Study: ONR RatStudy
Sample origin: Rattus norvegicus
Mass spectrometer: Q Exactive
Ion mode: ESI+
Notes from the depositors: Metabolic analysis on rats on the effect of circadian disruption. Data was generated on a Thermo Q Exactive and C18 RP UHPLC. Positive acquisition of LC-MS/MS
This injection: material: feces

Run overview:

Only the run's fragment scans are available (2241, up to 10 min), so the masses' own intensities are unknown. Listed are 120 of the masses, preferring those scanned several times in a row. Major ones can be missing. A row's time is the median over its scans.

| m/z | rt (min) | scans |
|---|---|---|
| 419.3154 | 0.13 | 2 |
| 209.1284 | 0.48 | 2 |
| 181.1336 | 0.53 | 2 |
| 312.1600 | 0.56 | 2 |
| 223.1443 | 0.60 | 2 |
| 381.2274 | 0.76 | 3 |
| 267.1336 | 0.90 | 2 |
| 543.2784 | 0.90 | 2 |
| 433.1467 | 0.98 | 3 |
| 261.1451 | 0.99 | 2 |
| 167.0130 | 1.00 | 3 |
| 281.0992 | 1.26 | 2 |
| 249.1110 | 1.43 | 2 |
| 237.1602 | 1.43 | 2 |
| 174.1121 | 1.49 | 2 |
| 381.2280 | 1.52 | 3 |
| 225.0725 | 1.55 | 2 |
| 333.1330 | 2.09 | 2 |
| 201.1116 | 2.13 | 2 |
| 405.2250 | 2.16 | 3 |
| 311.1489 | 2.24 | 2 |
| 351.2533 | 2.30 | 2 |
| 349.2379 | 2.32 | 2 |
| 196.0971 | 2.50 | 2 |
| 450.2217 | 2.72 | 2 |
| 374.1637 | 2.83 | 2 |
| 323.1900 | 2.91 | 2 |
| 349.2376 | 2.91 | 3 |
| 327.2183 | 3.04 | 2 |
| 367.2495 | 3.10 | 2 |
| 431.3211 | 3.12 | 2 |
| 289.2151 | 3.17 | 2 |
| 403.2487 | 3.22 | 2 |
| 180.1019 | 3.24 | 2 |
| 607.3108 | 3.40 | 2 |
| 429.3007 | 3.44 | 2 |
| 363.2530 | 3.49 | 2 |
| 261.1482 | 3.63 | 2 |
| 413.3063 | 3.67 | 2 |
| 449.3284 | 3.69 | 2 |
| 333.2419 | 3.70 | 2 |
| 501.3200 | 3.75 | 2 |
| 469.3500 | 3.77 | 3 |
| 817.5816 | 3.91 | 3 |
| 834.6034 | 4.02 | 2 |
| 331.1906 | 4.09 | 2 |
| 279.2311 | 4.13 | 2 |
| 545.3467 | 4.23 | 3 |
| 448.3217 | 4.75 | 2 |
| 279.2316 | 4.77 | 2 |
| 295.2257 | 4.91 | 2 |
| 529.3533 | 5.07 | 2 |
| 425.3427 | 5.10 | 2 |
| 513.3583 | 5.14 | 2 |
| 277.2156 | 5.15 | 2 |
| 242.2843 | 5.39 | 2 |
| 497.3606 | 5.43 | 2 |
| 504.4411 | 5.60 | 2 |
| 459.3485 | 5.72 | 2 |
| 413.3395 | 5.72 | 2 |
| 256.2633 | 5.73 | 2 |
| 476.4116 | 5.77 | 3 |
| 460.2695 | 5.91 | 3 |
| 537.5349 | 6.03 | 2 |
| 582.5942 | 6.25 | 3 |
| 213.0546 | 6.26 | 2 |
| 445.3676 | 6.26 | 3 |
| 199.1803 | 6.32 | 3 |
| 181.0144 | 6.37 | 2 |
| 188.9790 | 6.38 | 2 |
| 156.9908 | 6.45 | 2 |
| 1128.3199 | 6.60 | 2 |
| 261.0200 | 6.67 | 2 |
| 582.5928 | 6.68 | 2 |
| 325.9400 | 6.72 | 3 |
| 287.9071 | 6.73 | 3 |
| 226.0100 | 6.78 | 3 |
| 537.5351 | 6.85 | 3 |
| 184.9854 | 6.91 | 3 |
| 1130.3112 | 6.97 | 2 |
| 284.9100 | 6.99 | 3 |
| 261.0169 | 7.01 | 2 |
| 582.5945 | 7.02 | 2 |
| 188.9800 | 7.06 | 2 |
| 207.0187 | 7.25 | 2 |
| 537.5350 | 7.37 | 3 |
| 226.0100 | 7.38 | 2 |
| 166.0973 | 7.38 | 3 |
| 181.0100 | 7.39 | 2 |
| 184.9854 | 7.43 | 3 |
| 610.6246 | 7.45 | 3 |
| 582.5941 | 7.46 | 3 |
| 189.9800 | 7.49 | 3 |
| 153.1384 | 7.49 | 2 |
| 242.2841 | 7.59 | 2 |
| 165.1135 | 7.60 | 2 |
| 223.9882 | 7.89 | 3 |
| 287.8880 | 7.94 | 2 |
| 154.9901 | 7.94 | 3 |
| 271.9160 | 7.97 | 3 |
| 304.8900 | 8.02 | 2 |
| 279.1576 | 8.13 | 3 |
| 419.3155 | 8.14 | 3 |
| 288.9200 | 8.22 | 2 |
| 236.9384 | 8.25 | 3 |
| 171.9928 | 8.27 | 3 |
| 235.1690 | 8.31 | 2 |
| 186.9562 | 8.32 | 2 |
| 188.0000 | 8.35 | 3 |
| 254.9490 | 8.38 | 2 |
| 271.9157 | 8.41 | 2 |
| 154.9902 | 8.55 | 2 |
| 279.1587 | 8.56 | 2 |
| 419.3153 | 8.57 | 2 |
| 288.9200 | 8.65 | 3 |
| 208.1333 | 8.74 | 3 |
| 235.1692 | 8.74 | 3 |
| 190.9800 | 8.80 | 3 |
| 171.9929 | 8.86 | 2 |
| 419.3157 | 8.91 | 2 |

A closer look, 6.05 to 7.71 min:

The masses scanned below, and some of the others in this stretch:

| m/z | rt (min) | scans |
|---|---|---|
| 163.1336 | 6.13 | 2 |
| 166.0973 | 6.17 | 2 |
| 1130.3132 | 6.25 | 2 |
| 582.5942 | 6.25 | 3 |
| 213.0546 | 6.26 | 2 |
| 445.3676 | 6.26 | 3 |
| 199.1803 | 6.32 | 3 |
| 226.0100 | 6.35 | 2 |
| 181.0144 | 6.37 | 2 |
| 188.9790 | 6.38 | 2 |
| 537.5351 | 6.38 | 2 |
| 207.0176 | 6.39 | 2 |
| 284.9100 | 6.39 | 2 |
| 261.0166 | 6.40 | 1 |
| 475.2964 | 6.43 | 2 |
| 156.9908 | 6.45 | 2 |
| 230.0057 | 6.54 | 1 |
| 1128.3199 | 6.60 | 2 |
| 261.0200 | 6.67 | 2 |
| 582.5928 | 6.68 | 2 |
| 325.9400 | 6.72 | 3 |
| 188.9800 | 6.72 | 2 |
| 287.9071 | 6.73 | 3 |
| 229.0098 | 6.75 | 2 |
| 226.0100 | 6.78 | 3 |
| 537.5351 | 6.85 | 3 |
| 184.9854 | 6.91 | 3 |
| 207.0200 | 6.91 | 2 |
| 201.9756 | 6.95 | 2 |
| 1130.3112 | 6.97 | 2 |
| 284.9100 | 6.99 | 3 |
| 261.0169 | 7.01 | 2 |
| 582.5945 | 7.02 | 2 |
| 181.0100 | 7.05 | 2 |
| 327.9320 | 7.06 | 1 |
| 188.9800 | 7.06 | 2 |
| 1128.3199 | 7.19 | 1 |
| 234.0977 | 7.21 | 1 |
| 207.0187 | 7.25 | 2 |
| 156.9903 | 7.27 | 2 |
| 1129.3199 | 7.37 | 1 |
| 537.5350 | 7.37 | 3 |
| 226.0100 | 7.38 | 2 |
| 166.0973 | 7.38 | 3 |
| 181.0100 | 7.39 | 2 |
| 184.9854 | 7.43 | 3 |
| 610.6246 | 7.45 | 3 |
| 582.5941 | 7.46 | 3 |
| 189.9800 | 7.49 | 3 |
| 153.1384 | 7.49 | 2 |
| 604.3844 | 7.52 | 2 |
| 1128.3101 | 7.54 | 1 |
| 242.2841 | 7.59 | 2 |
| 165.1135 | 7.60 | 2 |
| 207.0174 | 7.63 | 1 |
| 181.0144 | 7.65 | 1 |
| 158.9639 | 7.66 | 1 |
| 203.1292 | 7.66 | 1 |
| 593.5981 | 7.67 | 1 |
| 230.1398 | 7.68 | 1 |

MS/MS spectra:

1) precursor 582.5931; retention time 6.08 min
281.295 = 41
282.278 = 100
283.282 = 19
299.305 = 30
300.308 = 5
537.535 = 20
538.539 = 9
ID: [M+NH4]+ of C36H72N2O2; probably N-[2-(hexadecanoylamino)ethyl]octadecanamide, CCCCCCCCCCCCCCCCCC(=O)NCCNC(=O)CCCCCCCCCCCCCCC or a near isomer. Estimated probability 0.72.
Peak assignments:
537.535: C34H69N2O2+ (C2H7N lost)
299.305: C18H39N2O+
282.278: C18H36NO+
281.295: C18H37N2+

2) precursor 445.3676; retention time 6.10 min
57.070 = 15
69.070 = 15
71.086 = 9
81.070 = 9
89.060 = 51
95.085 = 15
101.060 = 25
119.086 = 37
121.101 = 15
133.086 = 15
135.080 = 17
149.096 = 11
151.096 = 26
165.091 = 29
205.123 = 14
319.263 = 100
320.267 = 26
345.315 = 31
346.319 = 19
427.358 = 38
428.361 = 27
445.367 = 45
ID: C29H49O3+; most likely C29H48O3 as [M+H]+. No structure assigned. Estimated probability 0.74.
Peak assignments:
445.367: C29H49O3+ (precursor)
427.358: C29H47O2+ (H2O lost)
345.315: C24H41O+ (C5H8O2 lost)
319.263: C21H35O2+ (C8H14O lost)
205.123: C13H17O2+
165.091: C10H13O2+
149.096: C10H13O+
135.080: C9H11O+
119.086: C9H11+
101.060: C5H9O2+
95.085: C7H11+
81.070: C6H9+
71.086: C5H11+
69.070: C5H9+
57.070: C4H9+

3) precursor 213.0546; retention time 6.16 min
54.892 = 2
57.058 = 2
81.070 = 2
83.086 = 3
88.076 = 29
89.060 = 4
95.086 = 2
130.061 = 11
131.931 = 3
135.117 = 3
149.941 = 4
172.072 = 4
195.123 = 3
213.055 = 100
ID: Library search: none. No formula scored well. Small ions: 89.060 C4H9O2+, 88.076 C4H10NO+.

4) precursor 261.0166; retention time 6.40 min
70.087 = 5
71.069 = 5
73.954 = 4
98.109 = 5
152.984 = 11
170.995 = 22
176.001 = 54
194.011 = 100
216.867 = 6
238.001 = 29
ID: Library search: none. Ranked ion formulas (unconfirmed): C8H9N2O6S+, score 0.40; C11H6ClN4O2+, score 0.29.

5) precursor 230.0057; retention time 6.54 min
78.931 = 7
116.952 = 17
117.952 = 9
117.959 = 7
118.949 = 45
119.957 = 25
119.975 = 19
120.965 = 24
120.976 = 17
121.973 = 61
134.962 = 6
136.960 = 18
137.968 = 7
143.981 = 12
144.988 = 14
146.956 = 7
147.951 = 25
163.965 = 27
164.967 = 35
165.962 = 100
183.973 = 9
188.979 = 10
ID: Likely inorganic or metal-containing ion. Estimated probability 0.80.

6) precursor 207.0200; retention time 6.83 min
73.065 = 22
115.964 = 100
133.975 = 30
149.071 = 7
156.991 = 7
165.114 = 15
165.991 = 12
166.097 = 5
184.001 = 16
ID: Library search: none. No formula scored well.

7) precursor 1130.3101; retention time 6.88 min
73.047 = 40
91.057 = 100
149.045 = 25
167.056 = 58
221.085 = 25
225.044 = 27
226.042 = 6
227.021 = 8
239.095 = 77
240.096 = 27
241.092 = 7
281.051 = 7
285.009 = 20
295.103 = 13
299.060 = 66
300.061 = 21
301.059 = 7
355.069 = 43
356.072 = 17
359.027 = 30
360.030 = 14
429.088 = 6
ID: Likely siloxane background ion. Estimated probability 0.95.

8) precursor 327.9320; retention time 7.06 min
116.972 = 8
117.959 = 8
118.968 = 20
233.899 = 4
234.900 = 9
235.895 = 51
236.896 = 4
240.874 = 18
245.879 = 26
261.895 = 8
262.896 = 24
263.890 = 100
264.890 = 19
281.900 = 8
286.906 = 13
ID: Likely inorganic or metal-containing ion. Estimated probability 0.80.

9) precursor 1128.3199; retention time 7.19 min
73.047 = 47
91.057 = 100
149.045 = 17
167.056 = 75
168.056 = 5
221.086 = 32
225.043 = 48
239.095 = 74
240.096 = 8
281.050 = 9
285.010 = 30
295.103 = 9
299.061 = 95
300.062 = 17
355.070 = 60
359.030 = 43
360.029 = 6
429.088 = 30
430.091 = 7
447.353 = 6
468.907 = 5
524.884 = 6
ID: Likely siloxane background ion. Estimated probability 0.95.

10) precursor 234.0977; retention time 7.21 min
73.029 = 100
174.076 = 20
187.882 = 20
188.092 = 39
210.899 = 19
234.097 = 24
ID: C9H16NO6+; most likely C9H15NO6 as [M+H]+. No structure assigned. Estimated probability 0.79.
Peak assignments:
234.097: C9H16NO6+ (precursor)
188.092: C8H14NO4+ (CH2O2 lost)
174.076: C7H12NO4+ (C2H4O2 lost)
73.029: C3H5O2+ (C6H11NO4 lost)

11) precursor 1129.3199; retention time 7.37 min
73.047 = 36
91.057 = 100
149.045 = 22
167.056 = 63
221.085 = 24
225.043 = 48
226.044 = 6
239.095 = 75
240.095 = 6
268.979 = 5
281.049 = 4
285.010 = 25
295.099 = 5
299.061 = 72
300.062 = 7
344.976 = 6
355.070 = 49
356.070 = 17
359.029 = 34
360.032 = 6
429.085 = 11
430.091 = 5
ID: Likely siloxane background ion. Estimated probability 0.95.

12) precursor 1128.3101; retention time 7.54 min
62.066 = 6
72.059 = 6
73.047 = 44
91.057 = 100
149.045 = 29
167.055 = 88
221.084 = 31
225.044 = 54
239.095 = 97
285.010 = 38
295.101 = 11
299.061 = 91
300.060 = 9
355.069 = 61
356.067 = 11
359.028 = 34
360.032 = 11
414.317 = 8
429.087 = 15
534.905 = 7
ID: Likely siloxane background ion. Estimated probability 0.95.

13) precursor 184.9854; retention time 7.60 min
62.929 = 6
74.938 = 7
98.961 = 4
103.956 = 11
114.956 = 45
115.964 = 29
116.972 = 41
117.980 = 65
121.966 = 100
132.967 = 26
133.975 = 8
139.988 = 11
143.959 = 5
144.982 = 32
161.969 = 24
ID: Likely inorganic or metal-containing ion. Estimated probability 0.80.

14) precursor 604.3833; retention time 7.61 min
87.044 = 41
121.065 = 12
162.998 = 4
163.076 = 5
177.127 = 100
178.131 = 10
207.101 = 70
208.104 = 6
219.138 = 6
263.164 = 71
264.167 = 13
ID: [M+NH4]+ of C34H50O8, probably Cc1cc(CCC(=O)OCCOCCOCCOC(=O)CCc2cc(C)c(O)c(C(C)(C)C)c2)cc(C(C)(C)C)c1O. Estimated probability 0.85.
Peak assignments:
263.164: C16H23O3+ from *CCOC(=O)CCc1cc(C)c(O)c(C(C)(C)C)c1
219.138: C14H19O2+ from *C(=O)CCc1cc(C)c(O)c(C(C)(C)C)c1
207.101: C12H15O3+
177.127: C12H17O+ from *Cc1cc(C)c(O)c(C(C)(C)C)c1
163.076: C10H11O2+
121.065: C8H9O+
87.044: C4H7O2+
Structure candidates for C34H50O8 [M+NH4]+, most likely first:
Cc1cc(CCC(=O)OCCOCCOCCOC(=O)CCc2cc(C)c(O)c(C(C)(C)C)c2)cc(C(C)(C)C)c1O 85%
none of these 15%

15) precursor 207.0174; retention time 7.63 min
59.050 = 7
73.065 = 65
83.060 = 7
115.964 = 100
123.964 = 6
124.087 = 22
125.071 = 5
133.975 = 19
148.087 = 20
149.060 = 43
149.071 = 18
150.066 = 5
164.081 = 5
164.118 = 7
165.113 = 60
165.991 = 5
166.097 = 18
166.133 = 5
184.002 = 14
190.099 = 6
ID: Likely inorganic or metal-containing ion. This scan alone may not settle the call. Estimated probability 0.77.

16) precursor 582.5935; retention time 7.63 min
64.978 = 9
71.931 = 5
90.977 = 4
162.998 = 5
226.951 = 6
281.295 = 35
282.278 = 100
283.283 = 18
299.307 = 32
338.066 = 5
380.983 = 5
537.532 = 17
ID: [M+NH4]+ of C36H72N2O2; probably N-[2-(hexadecanoylamino)ethyl]octadecanamide, CCCCCCCCCCCCCCCCCC(=O)NCCNC(=O)CCCCCCCCCCCCCCC or a near isomer. Estimated probability 0.71.
Peak assignments:
537.532: C34H69N2O2+ (C2H7N lost)
299.307: C18H39N2O+
282.278: C18H36NO+
281.295: C18H37N2+

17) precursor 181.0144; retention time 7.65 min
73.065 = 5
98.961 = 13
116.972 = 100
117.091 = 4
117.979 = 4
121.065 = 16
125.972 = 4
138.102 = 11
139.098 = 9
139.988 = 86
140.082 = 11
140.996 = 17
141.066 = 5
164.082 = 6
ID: Probably not a sample metabolite as such: nickel adduct ion, NiC6H9N3+. Estimated probability 0.54.

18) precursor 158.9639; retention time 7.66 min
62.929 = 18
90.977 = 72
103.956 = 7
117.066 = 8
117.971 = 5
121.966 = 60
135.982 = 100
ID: Likely salt cluster ion. Estimated probability 0.80.

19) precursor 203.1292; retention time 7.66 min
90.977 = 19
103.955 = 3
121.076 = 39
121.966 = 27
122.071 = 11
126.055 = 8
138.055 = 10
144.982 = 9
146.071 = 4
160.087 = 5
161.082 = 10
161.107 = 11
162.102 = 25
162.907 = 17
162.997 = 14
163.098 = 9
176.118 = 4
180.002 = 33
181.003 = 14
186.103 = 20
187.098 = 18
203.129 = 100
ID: Best ion formula, uncertain: C11H15N4+. This scan alone may not settle the call.

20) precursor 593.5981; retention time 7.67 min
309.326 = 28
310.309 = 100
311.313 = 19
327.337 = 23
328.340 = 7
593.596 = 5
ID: [M+H]+ of C38H76N2O2; probably CCCCCCCCCCCCCCCCCC(=O)NCCNC(=O)CCCCCCCCCCCCCCCCC or a near isomer. Estimated probability 0.75.
Peak assignments:
593.596: C38H77N2O2+ (precursor)
327.337: C20H43N2O+
310.309: C20H40NO+
309.326: C20H41N2+

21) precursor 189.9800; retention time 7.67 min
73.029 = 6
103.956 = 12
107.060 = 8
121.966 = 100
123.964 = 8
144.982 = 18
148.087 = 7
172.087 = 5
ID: Likely inorganic or metal-containing ion. This scan alone may not settle the call. Estimated probability 0.75.

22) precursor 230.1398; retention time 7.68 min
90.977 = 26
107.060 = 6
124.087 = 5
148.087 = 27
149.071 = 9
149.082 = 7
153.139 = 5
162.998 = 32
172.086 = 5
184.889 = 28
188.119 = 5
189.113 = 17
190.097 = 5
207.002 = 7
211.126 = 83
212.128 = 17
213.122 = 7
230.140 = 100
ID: Best ion formula, uncertain: C12H16N5+. This scan alone may not settle the call.

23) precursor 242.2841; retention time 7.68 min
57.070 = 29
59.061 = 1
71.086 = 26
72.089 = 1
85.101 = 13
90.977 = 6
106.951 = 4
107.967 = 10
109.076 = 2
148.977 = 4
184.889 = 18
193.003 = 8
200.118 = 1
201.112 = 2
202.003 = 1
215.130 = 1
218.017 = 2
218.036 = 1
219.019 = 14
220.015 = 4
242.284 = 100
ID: The ion is C16H36N+.

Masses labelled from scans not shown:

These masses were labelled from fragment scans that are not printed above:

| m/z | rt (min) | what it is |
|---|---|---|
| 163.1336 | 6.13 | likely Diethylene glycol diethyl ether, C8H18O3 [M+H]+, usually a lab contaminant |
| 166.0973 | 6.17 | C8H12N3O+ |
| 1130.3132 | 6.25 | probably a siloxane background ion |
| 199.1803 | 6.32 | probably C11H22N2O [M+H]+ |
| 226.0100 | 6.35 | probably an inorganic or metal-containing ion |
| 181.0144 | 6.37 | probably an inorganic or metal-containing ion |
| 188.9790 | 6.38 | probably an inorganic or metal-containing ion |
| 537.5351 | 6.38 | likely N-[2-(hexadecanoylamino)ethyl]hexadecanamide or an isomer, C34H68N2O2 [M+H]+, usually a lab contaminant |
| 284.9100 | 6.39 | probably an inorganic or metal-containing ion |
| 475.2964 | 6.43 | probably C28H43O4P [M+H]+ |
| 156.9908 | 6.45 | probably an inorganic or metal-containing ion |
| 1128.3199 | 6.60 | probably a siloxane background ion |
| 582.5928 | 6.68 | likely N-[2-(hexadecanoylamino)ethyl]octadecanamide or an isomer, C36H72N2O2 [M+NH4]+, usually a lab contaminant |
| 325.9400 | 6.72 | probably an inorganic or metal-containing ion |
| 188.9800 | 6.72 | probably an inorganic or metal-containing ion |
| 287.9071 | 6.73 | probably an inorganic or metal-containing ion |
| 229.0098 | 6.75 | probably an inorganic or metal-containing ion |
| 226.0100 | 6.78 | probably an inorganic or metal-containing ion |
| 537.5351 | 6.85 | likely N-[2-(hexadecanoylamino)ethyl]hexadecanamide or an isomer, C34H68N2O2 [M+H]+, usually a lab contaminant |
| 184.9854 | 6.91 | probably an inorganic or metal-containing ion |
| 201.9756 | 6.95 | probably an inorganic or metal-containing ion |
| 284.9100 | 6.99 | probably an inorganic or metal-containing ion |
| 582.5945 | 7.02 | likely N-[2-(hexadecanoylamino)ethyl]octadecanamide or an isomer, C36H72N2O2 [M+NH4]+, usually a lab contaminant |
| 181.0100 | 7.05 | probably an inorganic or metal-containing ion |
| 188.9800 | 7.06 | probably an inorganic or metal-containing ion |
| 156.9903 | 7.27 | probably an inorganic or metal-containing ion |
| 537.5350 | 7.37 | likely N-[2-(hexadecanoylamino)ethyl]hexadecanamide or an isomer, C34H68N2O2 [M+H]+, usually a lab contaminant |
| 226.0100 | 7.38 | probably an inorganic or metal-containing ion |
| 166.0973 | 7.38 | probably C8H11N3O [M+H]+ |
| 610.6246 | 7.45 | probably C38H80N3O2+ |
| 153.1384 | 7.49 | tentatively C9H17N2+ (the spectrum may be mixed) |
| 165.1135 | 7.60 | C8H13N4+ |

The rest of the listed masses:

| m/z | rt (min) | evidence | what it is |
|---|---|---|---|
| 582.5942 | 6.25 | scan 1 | likely N-[2-(hexadecanoylamino)ethyl]octadecanamide or an isomer, C36H72N2O2 [M+NH4]+, usually a lab contaminant |
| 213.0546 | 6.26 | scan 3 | unassigned |
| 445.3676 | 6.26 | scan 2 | probably C29H48O3 [M+H]+ |
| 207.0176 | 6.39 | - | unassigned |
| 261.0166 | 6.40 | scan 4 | unassigned |
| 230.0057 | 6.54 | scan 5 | probably an inorganic or metal-containing ion |
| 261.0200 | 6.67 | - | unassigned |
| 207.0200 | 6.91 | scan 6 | unassigned |
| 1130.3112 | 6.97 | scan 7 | probably a siloxane background ion |
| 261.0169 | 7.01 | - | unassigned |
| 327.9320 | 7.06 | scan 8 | probably an inorganic or metal-containing ion |
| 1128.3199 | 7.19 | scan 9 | probably a siloxane background ion |
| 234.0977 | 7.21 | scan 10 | probably C9H15NO6 [M+H]+ |
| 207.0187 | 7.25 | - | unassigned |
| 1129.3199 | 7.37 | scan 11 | probably a siloxane background ion |
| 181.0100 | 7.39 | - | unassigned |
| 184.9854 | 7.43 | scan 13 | probably an inorganic or metal-containing ion |
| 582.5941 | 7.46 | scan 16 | likely N-[2-(hexadecanoylamino)ethyl]octadecanamide or an isomer, C36H72N2O2 [M+NH4]+, usually a lab contaminant |
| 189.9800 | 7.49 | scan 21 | probably an inorganic or metal-containing ion |
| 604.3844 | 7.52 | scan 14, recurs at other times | likely Cc1cc(CCC(=O)OCCOCCOCCOC(=O)CCc2cc(C)c(O)c(C(C)(C)C)c2)cc(C(C)(C)C)c1O, C34H50O8 [M+NH4]+, usually a lab contaminant (perhaps background, or a peak's tail) |
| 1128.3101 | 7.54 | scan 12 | probably a siloxane background ion |
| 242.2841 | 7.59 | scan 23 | probably C16H36N+ |
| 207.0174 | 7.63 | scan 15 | probably an inorganic or metal-containing ion |
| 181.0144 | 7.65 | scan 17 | probably a nickel adduct ion |
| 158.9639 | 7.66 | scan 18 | probably a salt cluster ion |
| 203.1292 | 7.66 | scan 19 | tentatively C11H15N4+ |
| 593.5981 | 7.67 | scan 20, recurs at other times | likely CCCCCCCCCCCCCCCCCC(=O)NCCNC(=O)CCCCCCCCCCCCCCCCC or an isomer, C38H76N2O2 [M+H]+, usually a lab contaminant (perhaps background, or a peak's tail) |
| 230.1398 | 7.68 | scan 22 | tentatively C12H16N5+ |